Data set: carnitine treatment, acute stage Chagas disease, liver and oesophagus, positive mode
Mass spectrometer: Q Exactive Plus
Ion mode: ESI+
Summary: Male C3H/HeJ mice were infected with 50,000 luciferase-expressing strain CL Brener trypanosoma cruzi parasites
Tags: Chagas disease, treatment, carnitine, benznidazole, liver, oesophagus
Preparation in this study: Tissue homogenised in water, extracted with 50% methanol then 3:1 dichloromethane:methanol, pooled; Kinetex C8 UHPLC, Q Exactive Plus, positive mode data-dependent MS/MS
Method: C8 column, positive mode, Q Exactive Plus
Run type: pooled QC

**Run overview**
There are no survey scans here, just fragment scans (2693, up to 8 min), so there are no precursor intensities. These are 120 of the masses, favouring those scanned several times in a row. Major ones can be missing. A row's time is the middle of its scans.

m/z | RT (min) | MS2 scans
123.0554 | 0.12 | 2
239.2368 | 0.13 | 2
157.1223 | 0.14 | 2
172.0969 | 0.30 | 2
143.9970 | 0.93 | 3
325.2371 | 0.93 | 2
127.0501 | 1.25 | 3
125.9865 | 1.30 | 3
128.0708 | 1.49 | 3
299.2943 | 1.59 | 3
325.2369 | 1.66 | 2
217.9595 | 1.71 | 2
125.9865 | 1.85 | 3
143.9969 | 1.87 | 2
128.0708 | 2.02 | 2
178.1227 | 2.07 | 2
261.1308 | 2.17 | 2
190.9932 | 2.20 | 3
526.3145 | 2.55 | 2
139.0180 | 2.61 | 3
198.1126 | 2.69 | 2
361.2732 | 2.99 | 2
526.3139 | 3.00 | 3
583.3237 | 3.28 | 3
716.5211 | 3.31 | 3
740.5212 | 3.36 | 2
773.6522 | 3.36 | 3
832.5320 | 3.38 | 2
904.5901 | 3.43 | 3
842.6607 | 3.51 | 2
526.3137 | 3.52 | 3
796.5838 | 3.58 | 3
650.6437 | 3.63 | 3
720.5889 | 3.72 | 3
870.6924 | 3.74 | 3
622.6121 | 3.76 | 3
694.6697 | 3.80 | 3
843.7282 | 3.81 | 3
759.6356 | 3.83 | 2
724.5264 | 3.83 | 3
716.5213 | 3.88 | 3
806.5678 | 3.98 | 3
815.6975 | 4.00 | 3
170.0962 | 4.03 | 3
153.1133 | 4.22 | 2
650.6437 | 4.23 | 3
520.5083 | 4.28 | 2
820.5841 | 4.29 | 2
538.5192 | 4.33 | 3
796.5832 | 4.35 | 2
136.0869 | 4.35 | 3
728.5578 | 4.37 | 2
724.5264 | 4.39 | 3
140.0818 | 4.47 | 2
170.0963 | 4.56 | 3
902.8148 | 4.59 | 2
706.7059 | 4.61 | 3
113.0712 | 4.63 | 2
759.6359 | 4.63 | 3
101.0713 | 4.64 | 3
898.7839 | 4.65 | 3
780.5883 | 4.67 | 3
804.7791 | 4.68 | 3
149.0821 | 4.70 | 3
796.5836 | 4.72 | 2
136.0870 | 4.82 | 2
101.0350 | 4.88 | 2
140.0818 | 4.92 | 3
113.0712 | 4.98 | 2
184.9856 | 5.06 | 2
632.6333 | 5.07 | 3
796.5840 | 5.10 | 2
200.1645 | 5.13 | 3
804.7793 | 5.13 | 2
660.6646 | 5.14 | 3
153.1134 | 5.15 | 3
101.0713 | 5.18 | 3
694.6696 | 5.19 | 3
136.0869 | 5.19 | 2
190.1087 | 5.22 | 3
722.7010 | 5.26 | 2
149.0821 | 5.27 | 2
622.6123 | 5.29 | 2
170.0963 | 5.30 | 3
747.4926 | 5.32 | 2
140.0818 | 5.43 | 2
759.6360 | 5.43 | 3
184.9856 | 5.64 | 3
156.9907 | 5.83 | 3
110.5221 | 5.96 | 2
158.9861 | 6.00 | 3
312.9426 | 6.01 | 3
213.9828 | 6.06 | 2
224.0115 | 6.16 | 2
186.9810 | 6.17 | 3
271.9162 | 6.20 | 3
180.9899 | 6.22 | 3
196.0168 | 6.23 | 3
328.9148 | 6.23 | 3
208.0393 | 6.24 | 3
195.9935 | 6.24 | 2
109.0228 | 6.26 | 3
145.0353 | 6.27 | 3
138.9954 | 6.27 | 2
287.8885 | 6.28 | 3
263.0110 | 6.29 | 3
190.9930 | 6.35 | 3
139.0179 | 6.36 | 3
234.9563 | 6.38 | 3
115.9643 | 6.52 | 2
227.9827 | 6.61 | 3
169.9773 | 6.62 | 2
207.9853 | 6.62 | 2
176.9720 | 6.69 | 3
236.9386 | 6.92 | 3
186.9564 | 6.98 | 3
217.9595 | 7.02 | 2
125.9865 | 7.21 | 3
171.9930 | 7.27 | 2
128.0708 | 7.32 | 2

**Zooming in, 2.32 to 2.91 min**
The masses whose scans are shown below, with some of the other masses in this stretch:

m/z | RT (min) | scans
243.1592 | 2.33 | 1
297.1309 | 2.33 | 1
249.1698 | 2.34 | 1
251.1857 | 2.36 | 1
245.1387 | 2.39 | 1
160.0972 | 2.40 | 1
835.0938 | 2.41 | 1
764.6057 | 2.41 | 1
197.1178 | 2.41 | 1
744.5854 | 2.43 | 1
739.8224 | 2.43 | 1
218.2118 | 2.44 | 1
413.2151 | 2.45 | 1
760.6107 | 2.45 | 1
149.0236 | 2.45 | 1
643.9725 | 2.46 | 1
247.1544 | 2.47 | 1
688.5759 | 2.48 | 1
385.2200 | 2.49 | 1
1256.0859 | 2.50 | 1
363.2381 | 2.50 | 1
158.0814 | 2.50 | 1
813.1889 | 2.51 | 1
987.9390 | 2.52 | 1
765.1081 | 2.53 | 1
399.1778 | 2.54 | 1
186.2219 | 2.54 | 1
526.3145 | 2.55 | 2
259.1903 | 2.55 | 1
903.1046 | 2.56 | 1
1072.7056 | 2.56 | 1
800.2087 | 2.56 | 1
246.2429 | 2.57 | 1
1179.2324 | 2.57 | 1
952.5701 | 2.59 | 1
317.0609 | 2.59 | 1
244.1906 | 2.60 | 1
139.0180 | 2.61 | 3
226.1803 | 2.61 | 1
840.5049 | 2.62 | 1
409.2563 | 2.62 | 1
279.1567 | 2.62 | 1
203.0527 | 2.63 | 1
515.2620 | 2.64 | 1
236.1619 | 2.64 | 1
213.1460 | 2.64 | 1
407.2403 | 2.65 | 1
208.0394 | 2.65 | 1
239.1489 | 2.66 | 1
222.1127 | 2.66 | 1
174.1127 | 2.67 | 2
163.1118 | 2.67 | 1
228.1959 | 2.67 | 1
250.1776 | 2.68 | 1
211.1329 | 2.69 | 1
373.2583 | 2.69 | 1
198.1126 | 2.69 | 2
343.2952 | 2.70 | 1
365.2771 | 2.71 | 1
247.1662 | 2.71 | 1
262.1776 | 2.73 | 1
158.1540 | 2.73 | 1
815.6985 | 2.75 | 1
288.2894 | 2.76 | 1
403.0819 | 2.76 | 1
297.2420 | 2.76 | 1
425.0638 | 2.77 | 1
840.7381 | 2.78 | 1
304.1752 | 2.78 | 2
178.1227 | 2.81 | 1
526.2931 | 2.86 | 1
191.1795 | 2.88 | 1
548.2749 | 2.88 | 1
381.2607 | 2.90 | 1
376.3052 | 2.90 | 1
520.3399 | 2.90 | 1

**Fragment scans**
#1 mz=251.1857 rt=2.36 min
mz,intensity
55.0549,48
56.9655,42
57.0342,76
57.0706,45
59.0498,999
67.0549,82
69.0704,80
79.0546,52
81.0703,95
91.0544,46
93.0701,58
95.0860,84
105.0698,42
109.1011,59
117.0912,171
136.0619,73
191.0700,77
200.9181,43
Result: C12H27O5+; most likely C12H26O5 as [M+H]+. No structure assigned.
Annotated peaks: 117.0912 C6H13O2+; 109.1011 C8H13+; 105.0698 C8H9+; 95.0860 C7H11+; 93.0701 C7H9+; 91.0544 C7H7+; 81.0703 C6H9+; 79.0546 C6H7+; 69.0704 C5H9+; 67.0549 C5H7+; 59.0498 C3H7O+; 57.0706 C4H9+; 57.0342 C3H5O+; 55.0549 C4H7+
Candidates for C12H26O5 [M+H]+, with the chance of each: Tetrapropylene glycol, CC(O)COC(C)COC(C)COC(C)CO, p=48%; CC(O)COCC(C)OC(C)COCC(C)O, p=5%; 1-[2-[2-(2-hydroxypropoxy)propoxy]propoxy]propan-2-ol, CC(O)COCC(C)OCC(C)OCC(C)O, p=4%; CC(O)COC(C)COCC(C)OCC(C)O, p=4%; not listed, p=39%

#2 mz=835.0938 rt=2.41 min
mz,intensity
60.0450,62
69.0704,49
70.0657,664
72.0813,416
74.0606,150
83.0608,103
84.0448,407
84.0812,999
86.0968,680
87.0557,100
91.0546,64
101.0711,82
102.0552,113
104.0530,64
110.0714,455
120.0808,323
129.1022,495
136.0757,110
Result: Low-mass fragments fit 136.0757 C8H10NO+, 129.1022 C6H13N2O+, 120.0808 C8H10N+, 110.0714 C5H8N3+, 102.0552 C4H8NO2+, 101.0711 C4H9N2O+, 91.0546 C7H7+, 87.0557 C3H7N2O+, 86.0968 C5H12N+, 84.0812 C5H10N+, 84.0448 C4H6NO+, 83.0608 C4H7N2+, 74.0606 C3H8NO+, 72.0813 C4H10N+, 70.0657 C4H8N+, 60.0450 C2H6NO+.

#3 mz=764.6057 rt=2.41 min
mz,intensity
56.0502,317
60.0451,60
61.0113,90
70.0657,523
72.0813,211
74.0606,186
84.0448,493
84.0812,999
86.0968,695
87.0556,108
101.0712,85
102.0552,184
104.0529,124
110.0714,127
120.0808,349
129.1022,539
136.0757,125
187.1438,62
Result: Low-mass fragments fit 136.0757 C8H10NO+, 129.1022 C6H13N2O+, 120.0808 C8H10N+, 110.0714 C5H8N3+, 102.0552 C4H8NO2+, 101.0712 C4H9N2O+, 87.0556 C3H7N2O+, 86.0968 C5H12N+, 84.0812 C5H10N+, 84.0448 C4H6NO+, 74.0606 C3H8NO+, 72.0813 C4H10N+, 70.0657 C4H8N+.

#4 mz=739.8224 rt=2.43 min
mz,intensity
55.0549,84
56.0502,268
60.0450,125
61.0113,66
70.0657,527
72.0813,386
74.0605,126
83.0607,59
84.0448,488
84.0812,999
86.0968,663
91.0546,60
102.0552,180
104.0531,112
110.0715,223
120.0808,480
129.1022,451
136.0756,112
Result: Low-mass fragments fit 136.0756 C8H10NO+, 129.1022 C6H13N2O+, 120.0808 C8H10N+, 110.0715 C5H8N3+, 102.0552 C4H8NO2+, 91.0546 C7H7+, 86.0968 C5H12N+, 84.0812 C5H10N+, 84.0448 C4H6NO+, 83.0607 C4H7N2+, 74.0605 C3H8NO+, 72.0813 C4H10N+, 70.0657 C4H8N+, 60.0450 C2H6NO+.

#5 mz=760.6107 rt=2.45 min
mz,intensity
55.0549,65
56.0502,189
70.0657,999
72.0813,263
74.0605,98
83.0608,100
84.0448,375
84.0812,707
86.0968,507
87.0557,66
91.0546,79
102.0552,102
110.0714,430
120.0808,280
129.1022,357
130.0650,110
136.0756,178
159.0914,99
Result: Ion formula probably C50H79N3NaO+.
Annotated peaks: 159.0914 C10H11N2+; 136.0756 C8H10NO+; 130.0650 C9H8N+; 129.1022 C6H13N2O+; 120.0808 C8H10N+; 110.0714 C5H8N3+; 91.0546 C7H7+; 87.0557 C3H7N2O+; 86.0968 C5H12N+; 84.0812 C5H10N+; 84.0448 C4H6NO+; 83.0608 C4H7N2+; 74.0605 C3H8NO+; 72.0813 C4H10N+; 70.0657 C4H8N+; 56.0502 C3H6N+; 55.0549 C4H7+

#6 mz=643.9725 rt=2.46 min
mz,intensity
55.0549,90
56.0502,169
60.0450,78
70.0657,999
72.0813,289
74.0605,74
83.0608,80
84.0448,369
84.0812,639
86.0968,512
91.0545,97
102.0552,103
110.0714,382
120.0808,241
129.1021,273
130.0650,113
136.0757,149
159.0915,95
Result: Low-mass fragments fit 159.0915 C10H11N2+, 136.0757 C8H10NO+, 130.0650 C9H8N+, 129.1021 C6H13N2O+, 120.0808 C8H10N+, 110.0714 C5H8N3+, 102.0552 C4H8NO2+, 91.0545 C7H7+, 86.0968 C5H12N+, 84.0812 C5H10N+, 84.0448 C4H6NO+, 83.0608 C4H7N2+, 74.0605 C3H8NO+, 72.0813 C4H10N+, 70.0657 C4H8N+, 60.0450 C2H6NO+.

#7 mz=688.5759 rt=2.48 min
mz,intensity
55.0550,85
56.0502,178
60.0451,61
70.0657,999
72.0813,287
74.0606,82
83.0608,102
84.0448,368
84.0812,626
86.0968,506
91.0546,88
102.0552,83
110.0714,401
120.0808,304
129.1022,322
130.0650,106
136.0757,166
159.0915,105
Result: Low-mass fragments fit 159.0915 C10H11N2+, 136.0757 C8H10NO+, 130.0650 C9H8N+, 129.1022 C6H13N2O+, 120.0808 C8H10N+, 110.0714 C5H8N3+, 102.0552 C4H8NO2+, 91.0546 C7H7+, 86.0968 C5H12N+, 84.0812 C5H10N+, 84.0448 C4H6NO+, 83.0608 C4H7N2+, 74.0606 C3H8NO+, 72.0813 C4H10N+, 70.0657 C4H8N+.

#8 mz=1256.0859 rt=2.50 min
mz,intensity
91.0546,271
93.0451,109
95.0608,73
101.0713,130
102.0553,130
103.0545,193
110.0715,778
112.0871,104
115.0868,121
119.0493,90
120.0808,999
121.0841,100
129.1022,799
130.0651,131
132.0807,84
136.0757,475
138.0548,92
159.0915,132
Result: Low-mass fragments fit 159.0915 C10H11N2+, 138.0548 C7H8NO2+, 136.0757 C8H10NO+, 132.0807 C9H10N+, 130.0651 C9H8N+, 129.1022 C6H13N2O+, 120.0808 C8H10N+, 115.0868 C5H11N2O+, 112.0871 C5H10N3+, 110.0715 C5H8N3+, 103.0545 C8H7+, 102.0553 C4H8NO2+, 101.0713 C4H9N2O+, 95.0608 C5H7N2+, 93.0451 C5H5N2+, 91.0546 C7H7+.

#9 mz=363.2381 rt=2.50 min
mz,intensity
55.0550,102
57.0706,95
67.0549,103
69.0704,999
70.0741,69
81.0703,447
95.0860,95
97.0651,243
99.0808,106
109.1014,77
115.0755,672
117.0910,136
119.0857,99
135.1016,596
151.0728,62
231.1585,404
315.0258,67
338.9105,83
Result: C18H35O7+; most likely C18H34O7 as [M+H]+. No structure assigned. Likely class: Fatty Acyls.
Annotated peaks: 135.1016 C6H15O3+; 119.0857 C9H11+; 117.0910 C6H13O2+; 115.0755 C6H11O2+; 109.1014 C8H13+; 99.0808 C6H11O+; 97.0651 C6H9O+; 95.0860 C7H11+; 81.0703 C6H9+; 69.0704 C5H9+; 67.0549 C5H7+; 57.0706 C4H9+; 55.0550 C4H7+
Candidates for C18H34O7 [M+H]+, with the chance of each: CCC(CO)(COC(=O)CCCCCO)COC(=O)CCCCCO, p=39%; CCCC(O)CC(=O)OCC(CC)(CO)COC(=O)CC(O)CCC, p=4%; CCC(O)CCC(=O)OCC(CC)(CO)COC(=O)CCC(O)CC, p=3%; not listed, p=54%

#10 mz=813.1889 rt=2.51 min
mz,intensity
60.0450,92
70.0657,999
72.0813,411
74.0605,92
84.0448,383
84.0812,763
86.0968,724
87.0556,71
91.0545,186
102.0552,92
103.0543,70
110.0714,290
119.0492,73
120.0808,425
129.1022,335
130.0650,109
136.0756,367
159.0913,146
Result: Low-mass fragments fit 136.0756 C8H10NO+, 130.0650 C9H8N+, 129.1022 C6H13N2O+, 120.0808 C8H10N+, 110.0714 C5H8N3+, 103.0543 C8H7+, 102.0552 C4H8NO2+, 91.0545 C7H7+, 87.0556 C3H7N2O+, 86.0968 C5H12N+, 84.0812 C5H10N+, 84.0448 C4H6NO+, 74.0605 C3H8NO+, 72.0813 C4H10N+, 70.0657 C4H8N+, 60.0450 C2H6NO+.

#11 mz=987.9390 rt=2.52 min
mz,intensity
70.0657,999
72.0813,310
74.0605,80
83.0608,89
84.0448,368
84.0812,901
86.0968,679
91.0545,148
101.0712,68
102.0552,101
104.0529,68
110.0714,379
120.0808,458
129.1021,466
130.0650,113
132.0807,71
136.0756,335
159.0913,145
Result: Low-mass fragments fit 136.0756 C8H10NO+, 132.0807 C9H10N+, 130.0650 C9H8N+, 129.1021 C6H13N2O+, 120.0808 C8H10N+, 110.0714 C5H8N3+, 102.0552 C4H8NO2+, 101.0712 C4H9N2O+, 91.0545 C7H7+, 86.0968 C5H12N+, 84.0812 C5H10N+, 84.0448 C4H6NO+, 83.0608 C4H7N2+, 74.0605 C3H8NO+, 72.0813 C4H10N+, 70.0657 C4H8N+.

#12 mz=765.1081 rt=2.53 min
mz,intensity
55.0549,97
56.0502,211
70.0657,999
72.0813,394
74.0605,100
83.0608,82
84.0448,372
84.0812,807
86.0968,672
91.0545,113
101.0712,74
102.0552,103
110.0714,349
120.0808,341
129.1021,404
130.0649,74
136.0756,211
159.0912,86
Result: Low-mass fragments fit 136.0756 C8H10NO+, 130.0649 C9H8N+, 129.1021 C6H13N2O+, 120.0808 C8H10N+, 110.0714 C5H8N3+, 102.0552 C4H8NO2+, 101.0712 C4H9N2O+, 91.0545 C7H7+, 86.0968 C5H12N+, 84.0812 C5H10N+, 84.0448 C4H6NO+, 83.0608 C4H7N2+, 74.0605 C3H8NO+, 72.0813 C4H10N+, 70.0657 C4H8N+.

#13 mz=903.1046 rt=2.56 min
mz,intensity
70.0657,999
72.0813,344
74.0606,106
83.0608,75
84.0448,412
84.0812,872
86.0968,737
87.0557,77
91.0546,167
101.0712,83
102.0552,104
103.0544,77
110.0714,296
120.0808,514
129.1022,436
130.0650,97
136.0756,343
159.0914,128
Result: Low-mass fragments fit 136.0756 C8H10NO+, 130.0650 C9H8N+, 129.1022 C6H13N2O+, 120.0808 C8H10N+, 110.0714 C5H8N3+, 103.0544 C8H7+, 102.0552 C4H8NO2+, 101.0712 C4H9N2O+, 91.0546 C7H7+, 87.0557 C3H7N2O+, 86.0968 C5H12N+, 84.0812 C5H10N+, 84.0448 C4H6NO+, 83.0608 C4H7N2+, 74.0606 C3H8NO+, 72.0813 C4H10N+, 70.0657 C4H8N+.

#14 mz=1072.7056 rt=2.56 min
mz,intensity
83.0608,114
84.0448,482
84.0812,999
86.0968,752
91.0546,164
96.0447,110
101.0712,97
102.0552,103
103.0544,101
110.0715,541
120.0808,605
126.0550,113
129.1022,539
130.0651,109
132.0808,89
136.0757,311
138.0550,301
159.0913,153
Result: Low-mass fragments fit 138.0550 C7H8NO2+, 136.0757 C8H10NO+, 132.0808 C9H10N+, 130.0651 C9H8N+, 129.1022 C6H13N2O+, 126.0550 C6H8NO2+, 120.0808 C8H10N+, 110.0715 C5H8N3+, 103.0544 C8H7+, 102.0552 C4H8NO2+, 101.0712 C4H9N2O+, 96.0447 C5H6NO+, 91.0546 C7H7+, 86.0968 C5H12N+, 84.0812 C5H10N+, 84.0448 C4H6NO+, 83.0608 C4H7N2+.

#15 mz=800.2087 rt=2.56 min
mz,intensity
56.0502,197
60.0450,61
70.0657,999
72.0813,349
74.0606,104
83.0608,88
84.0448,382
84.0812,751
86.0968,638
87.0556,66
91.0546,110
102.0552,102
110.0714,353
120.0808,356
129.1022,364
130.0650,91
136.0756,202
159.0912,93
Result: Low-mass fragments fit 136.0756 C8H10NO+, 130.0650 C9H8N+, 129.1022 C6H13N2O+, 120.0808 C8H10N+, 110.0714 C5H8N3+, 102.0552 C4H8NO2+, 91.0546 C7H7+, 87.0556 C3H7N2O+, 86.0968 C5H12N+, 84.0812 C5H10N+, 84.0448 C4H6NO+, 83.0608 C4H7N2+, 74.0606 C3H8NO+, 72.0813 C4H10N+, 70.0657 C4H8N+, 60.0450 C2H6NO+.

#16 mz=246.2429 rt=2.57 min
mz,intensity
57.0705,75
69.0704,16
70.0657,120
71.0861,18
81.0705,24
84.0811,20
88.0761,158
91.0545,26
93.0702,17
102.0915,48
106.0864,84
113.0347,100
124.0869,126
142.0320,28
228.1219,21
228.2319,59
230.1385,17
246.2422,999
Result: Composition C14H32NO2+; not identified further.
Annotated peaks: 246.2422 precursor; 228.2319 C14H30NO+; 93.0702 C7H9+; 81.0705 C6H9+; 71.0861 C5H11+; 69.0704 C5H9+; 57.0705 C4H9+

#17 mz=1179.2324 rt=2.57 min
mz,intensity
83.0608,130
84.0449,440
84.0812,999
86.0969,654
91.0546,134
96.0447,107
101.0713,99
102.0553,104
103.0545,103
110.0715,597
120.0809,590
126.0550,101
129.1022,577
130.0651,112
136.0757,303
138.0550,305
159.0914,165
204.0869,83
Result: Low-mass fragments fit 138.0550 C7H8NO2+, 136.0757 C8H10NO+, 130.0651 C9H8N+, 129.1022 C6H13N2O+, 126.0550 C6H8NO2+, 120.0809 C8H10N+, 110.0715 C5H8N3+, 103.0545 C8H7+, 102.0553 C4H8NO2+, 101.0713 C4H9N2O+, 96.0447 C5H6NO+, 91.0546 C7H7+, 86.0969 C5H12N+, 84.0812 C5H10N+, 84.0449 C4H6NO+, 83.0608 C4H7N2+.

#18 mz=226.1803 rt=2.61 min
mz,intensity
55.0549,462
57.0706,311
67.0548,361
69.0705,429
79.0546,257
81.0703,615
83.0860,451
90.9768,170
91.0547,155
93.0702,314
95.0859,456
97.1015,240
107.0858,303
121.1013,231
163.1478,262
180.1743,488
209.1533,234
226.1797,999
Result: Composition C13H24NO2+; not identified further.
Annotated peaks: 226.1797 precursor; 209.1533 C13H21O2+; 180.1743 C12H22N+; 163.1478 C12H19+; 121.1013 C9H13+; 107.0858 C8H11+; 97.1015 C7H13+; 95.0859 C7H11+; 93.0702 C7H9+; 91.0547 C7H7+; 83.0860 C6H11+; 81.0703 C6H9+; 79.0546 C6H7+; 69.0705 C5H9+; 67.0548 C5H7+; 57.0706 C4H9+; 55.0549 C4H7+

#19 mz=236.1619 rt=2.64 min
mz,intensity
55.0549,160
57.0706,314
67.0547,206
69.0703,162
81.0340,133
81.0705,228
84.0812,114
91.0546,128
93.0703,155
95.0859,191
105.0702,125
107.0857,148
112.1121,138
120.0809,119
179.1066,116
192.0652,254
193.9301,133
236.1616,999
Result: Composition C12H23NNaO2+; not identified further. Another ion of the same compound would help confirm this.
Annotated peaks: 236.1616 precursor; 120.0809 C8H10N+; 112.1121 C7H14N+; 107.0857 C8H11+; 105.0702 C8H9+; 95.0859 C7H11+; 93.0703 C7H9+; 91.0546 C7H7+; 84.0812 C5H10N+; 81.0705 C6H9+; 81.0340 C5H5O+; 69.0703 C5H9+; 67.0547 C5H7+; 57.0706 C4H9+; 55.0549 C4H7+

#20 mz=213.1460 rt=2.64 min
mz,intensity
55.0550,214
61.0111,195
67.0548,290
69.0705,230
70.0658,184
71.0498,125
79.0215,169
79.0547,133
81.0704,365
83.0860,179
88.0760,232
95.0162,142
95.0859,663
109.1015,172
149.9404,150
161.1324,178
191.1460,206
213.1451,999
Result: Unknown.

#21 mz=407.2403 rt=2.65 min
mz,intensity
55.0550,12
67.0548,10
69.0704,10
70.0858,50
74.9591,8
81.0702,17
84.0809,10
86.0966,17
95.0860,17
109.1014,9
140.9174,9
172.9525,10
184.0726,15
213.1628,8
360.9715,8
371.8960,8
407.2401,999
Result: Low-mass fragments fit 109.1014 C8H13+, 95.0860 C7H11+, 86.0966 C5H12N+, 84.0809 C5H10N+, 81.0702 C6H9+, 69.0704 C5H9+, 67.0548 C5H7+.

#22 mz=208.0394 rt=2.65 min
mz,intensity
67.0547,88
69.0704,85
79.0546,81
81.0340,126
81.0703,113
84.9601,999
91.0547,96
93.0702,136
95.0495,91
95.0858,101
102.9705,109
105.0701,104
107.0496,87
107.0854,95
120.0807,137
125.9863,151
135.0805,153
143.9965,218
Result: Likely inorganic or metal-containing ion. A better scan would help confirm this.

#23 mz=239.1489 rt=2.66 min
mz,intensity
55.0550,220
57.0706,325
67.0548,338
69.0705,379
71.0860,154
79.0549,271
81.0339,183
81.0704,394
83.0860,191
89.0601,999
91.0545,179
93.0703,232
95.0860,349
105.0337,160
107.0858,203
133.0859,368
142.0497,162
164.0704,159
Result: Low-mass fragments fit 133.0859 C6H13O3+, 89.0601 C4H9O2+, 79.0549 C6H7+, 71.0860 C5H11+, 69.0705 C5H9+, 67.0548 C5H7+.

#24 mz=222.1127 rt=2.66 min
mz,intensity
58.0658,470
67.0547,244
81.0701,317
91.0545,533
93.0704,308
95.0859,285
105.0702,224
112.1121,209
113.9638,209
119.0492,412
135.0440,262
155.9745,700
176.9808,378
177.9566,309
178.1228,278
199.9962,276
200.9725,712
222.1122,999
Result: Ion formula probably C12H16NO3+. Another ion of the same compound would help confirm this.
Annotated peaks: 222.1122 precursor; 178.1228 C11H16NO+; 135.0440 C8H7O2+; 119.0492 C8H7O+; 105.0702 C8H9+; 95.0859 C7H11+; 93.0704 C7H9+; 91.0545 C7H7+; 81.0701 C6H9+; 67.0547 C5H7+; 58.0658 C3H8N+

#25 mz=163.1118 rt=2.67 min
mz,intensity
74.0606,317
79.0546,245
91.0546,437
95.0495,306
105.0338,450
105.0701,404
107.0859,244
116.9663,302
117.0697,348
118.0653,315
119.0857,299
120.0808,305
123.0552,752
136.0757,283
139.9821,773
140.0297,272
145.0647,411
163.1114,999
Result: Neutral losses: C2H6O to 117.0697, C5H8 to 95.0495. Low-mass fragments fit 120.0808 C8H10N+, 119.0857 C9H11+, 118.0653 C8H8N+, 117.0697 C9H9+, 107.0859 C8H11+, 105.0701 C8H9+, 95.0495 C6H7O+, 91.0546 C7H7+, 79.0546 C6H7+.

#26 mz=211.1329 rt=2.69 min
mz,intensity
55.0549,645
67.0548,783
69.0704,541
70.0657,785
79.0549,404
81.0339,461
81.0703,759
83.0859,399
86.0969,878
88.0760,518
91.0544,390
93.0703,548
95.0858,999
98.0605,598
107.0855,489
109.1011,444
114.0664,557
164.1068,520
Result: Low-mass fragments fit 164.1068 C10H14NO+, 109.1011 C8H13+, 107.0855 C8H11+, 95.0858 C7H11+, 93.0703 C7H9+, 91.0544 C7H7+, 88.0760 C4H10NO+, 86.0969 C5H12N+, 83.0859 C6H11+, 81.0703 C6H9+, 81.0339 C5H5O+, 79.0549 C6H7+, 69.0704 C5H9+, 67.0548 C5H7+.

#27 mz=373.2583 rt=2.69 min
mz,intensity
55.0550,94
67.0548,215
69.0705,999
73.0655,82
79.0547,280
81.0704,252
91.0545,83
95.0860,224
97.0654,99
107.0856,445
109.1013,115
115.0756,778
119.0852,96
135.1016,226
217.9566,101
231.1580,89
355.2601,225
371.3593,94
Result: C20H37O6+; most likely C20H36O6 as [M+H]+. No structure assigned.
Annotated peaks: 135.1016 C6H15O3+; 119.0852 C9H11+; 115.0756 C6H11O2+; 109.1013 C8H13+; 107.0856 C8H11+; 97.0654 C6H9O+; 95.0860 C7H11+; 91.0545 C7H7+; 81.0704 C6H9+; 79.0547 C6H7+; 73.0655 C4H9O+; 69.0705 C5H9+; 67.0548 C5H7+; 55.0550 C4H7+

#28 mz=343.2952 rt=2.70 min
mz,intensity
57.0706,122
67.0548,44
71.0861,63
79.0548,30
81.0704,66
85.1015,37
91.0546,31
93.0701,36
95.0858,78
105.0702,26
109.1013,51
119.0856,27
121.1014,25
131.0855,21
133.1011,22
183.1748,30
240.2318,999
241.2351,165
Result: Composition C19H39N2O3+; not identified further.
Annotated peaks: 240.2318 C15H30NO+; 109.1013 C8H13+; 95.0858 C7H11+; 81.0704 C6H9+; 71.0861 C5H11+; 67.0548 C5H7+; 57.0706 C4H9+

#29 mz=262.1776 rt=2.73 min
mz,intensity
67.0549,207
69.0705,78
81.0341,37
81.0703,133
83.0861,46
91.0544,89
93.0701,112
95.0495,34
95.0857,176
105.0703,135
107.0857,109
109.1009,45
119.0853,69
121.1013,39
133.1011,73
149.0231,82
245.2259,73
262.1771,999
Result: Composition C14H25NNaO2+; not identified further. Another ion of the same compound would help confirm this.
Annotated peaks: 262.1771 precursor; 133.1011 C10H13+; 121.1013 C9H13+; 119.0853 C9H11+; 109.1009 C8H13+; 107.0857 C8H11+; 105.0703 C8H9+; 95.0857 C7H11+; 95.0495 C6H7O+; 93.0701 C7H9+; 91.0544 C7H7+; 83.0861 C6H11+; 81.0703 C6H9+; 81.0341 C5H5O+; 69.0705 C5H9+; 67.0549 C5H7+

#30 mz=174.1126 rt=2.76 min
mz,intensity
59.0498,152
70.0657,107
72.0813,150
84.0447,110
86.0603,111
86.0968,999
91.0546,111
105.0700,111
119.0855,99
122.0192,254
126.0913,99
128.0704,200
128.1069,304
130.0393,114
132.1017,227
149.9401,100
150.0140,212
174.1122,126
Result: C8H16NO3+; most likely C8H15NO3 as [M+H]+. No structure assigned. Likely class: Carboxylic acids and derivatives.
Annotated peaks: 174.1122 precursor; 132.1017 C6H14NO2+; 128.1069 C7H14NO+; 128.0704 C6H10NO2+; 126.0913 C7H12NO+; 91.0546 C7H7+; 86.0968 C5H12N+; 86.0603 C4H8NO+; 84.0447 C4H6NO+; 72.0813 C4H10N+; 70.0657 C4H8N+; 59.0498 C3H7O+
Candidates for C8H15NO3 [M+H]+, with the chance of each: N-Acetyl-allo-isoleucine, CCC(C)C(NC(C)=O)C(=O)O, p=25%; N-acetyl-l-leucine, CC(=O)NC(CC(C)C)C(=O)O, p=11%; N-acetyl-d-norleucine, CCCCC(NC(C)=O)C(=O)O, p=5%; not listed, p=59%

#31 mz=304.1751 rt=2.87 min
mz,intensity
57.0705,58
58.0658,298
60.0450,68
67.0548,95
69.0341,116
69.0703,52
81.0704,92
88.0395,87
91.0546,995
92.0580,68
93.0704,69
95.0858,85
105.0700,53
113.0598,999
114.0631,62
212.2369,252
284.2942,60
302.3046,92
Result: Composition C14H26NO6+; not identified further.
Annotated peaks: 113.0598 C6H9O2+; 105.0700 C8H9+; 95.0858 C7H11+; 93.0704 C7H9+; 91.0546 C7H7+; 81.0704 C6H9+; 69.0703 C5H9+; 69.0341 C4H5O+; 67.0548 C5H7+; 57.0705 C4H9+

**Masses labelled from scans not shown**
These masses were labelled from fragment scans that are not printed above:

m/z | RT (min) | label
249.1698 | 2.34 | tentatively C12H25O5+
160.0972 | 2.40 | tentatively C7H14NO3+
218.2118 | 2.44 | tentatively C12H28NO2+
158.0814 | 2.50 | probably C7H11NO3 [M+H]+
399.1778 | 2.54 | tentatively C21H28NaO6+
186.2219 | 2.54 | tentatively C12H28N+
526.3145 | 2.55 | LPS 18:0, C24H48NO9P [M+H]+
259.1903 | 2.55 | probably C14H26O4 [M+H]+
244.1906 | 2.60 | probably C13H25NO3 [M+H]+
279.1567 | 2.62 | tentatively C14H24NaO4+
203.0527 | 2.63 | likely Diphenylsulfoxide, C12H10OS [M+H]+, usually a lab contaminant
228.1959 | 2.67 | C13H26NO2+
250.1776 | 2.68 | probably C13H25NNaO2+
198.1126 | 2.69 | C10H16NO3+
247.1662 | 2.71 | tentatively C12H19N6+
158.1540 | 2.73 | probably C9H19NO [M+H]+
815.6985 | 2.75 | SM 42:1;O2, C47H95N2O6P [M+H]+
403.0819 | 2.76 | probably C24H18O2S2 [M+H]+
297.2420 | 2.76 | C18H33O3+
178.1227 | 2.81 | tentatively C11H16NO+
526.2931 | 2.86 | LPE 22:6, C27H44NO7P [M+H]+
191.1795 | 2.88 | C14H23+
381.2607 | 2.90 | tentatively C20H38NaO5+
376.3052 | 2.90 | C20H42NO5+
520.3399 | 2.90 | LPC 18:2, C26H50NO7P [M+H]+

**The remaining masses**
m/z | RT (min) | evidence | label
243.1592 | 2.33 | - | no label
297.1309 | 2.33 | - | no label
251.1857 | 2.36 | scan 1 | probably C12H26O5 [M+H]+
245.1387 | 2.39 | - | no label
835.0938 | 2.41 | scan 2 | no label
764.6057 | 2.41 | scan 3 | no label
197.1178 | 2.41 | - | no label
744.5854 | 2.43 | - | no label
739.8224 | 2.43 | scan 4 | no label
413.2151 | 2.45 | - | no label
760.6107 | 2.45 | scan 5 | tentatively C50H79N3NaO+
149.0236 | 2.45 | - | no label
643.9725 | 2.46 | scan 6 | no label
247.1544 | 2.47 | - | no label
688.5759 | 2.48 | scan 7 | no label
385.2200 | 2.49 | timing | probably [M+Na]+ of the molecule that gives 363.2381 (C18H34O7)
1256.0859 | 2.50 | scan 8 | no label
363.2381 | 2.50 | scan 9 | probably C18H34O7 [M+H]+
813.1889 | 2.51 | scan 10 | no label
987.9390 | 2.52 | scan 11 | no label
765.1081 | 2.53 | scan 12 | no label
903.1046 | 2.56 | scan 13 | no label
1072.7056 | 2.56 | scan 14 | no label
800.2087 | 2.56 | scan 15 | no label
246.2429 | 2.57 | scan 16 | C14H32NO2+
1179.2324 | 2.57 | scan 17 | no label
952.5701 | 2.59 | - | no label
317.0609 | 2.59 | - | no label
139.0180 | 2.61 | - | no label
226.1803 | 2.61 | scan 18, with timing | probably [M+H-H2O]+ of the molecule that gives 244.1906 (C13H25NO3)
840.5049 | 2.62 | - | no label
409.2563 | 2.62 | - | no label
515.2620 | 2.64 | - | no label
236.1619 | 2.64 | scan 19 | probably C12H23NNaO2+
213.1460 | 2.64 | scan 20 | no label
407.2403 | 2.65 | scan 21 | no label
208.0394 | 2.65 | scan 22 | probably an inorganic or metal-containing ion
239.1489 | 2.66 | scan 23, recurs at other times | no label (perhaps background, or a peak's tail)
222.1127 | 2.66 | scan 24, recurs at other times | tentatively C12H16NO3+ (perhaps background, or a peak's tail)
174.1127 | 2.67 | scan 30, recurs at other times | probably C8H15NO3 [M+H]+ (perhaps background, or a peak's tail)
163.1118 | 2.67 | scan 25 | no label
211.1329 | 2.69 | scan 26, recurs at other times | no label (perhaps background, or a peak's tail)
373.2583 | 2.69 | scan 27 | probably C20H36O6 [M+H]+
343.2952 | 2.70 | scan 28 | C19H39N2O3+
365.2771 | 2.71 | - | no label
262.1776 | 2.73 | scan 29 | probably C14H25NNaO2+
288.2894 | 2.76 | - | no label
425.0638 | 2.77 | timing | probably [M+Na]+ of the molecule that gives 403.0819 (C24H18O2S2)
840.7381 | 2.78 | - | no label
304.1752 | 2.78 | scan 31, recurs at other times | C14H26NO6+ (perhaps background, or a peak's tail)
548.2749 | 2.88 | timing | probably [M+Na]+ of the molecule that gives 526.2931 (LPE 22:6)

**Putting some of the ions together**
- At 2.50 min, 2 masses probably come from one molecule, C18H34O7: 363.2381 [M+H]+ and 385.2200 [M+Na]+.
- At 2.60 min, 2 masses probably come from one molecule, C13H25NO3: 244.1906 [M+H]+ and 226.1803 [M+H-H2O]+.
- At 2.76 min, 2 masses probably come from one molecule, C24H18O2S2: 403.0819 [M+H]+ and 425.0638 [M+Na]+.
- At 2.86 min, 2 masses probably come from one molecule, LPE 22:6 (C27H44NO7P): 526.2931 [M+H]+ and 548.2749 [M+Na]+.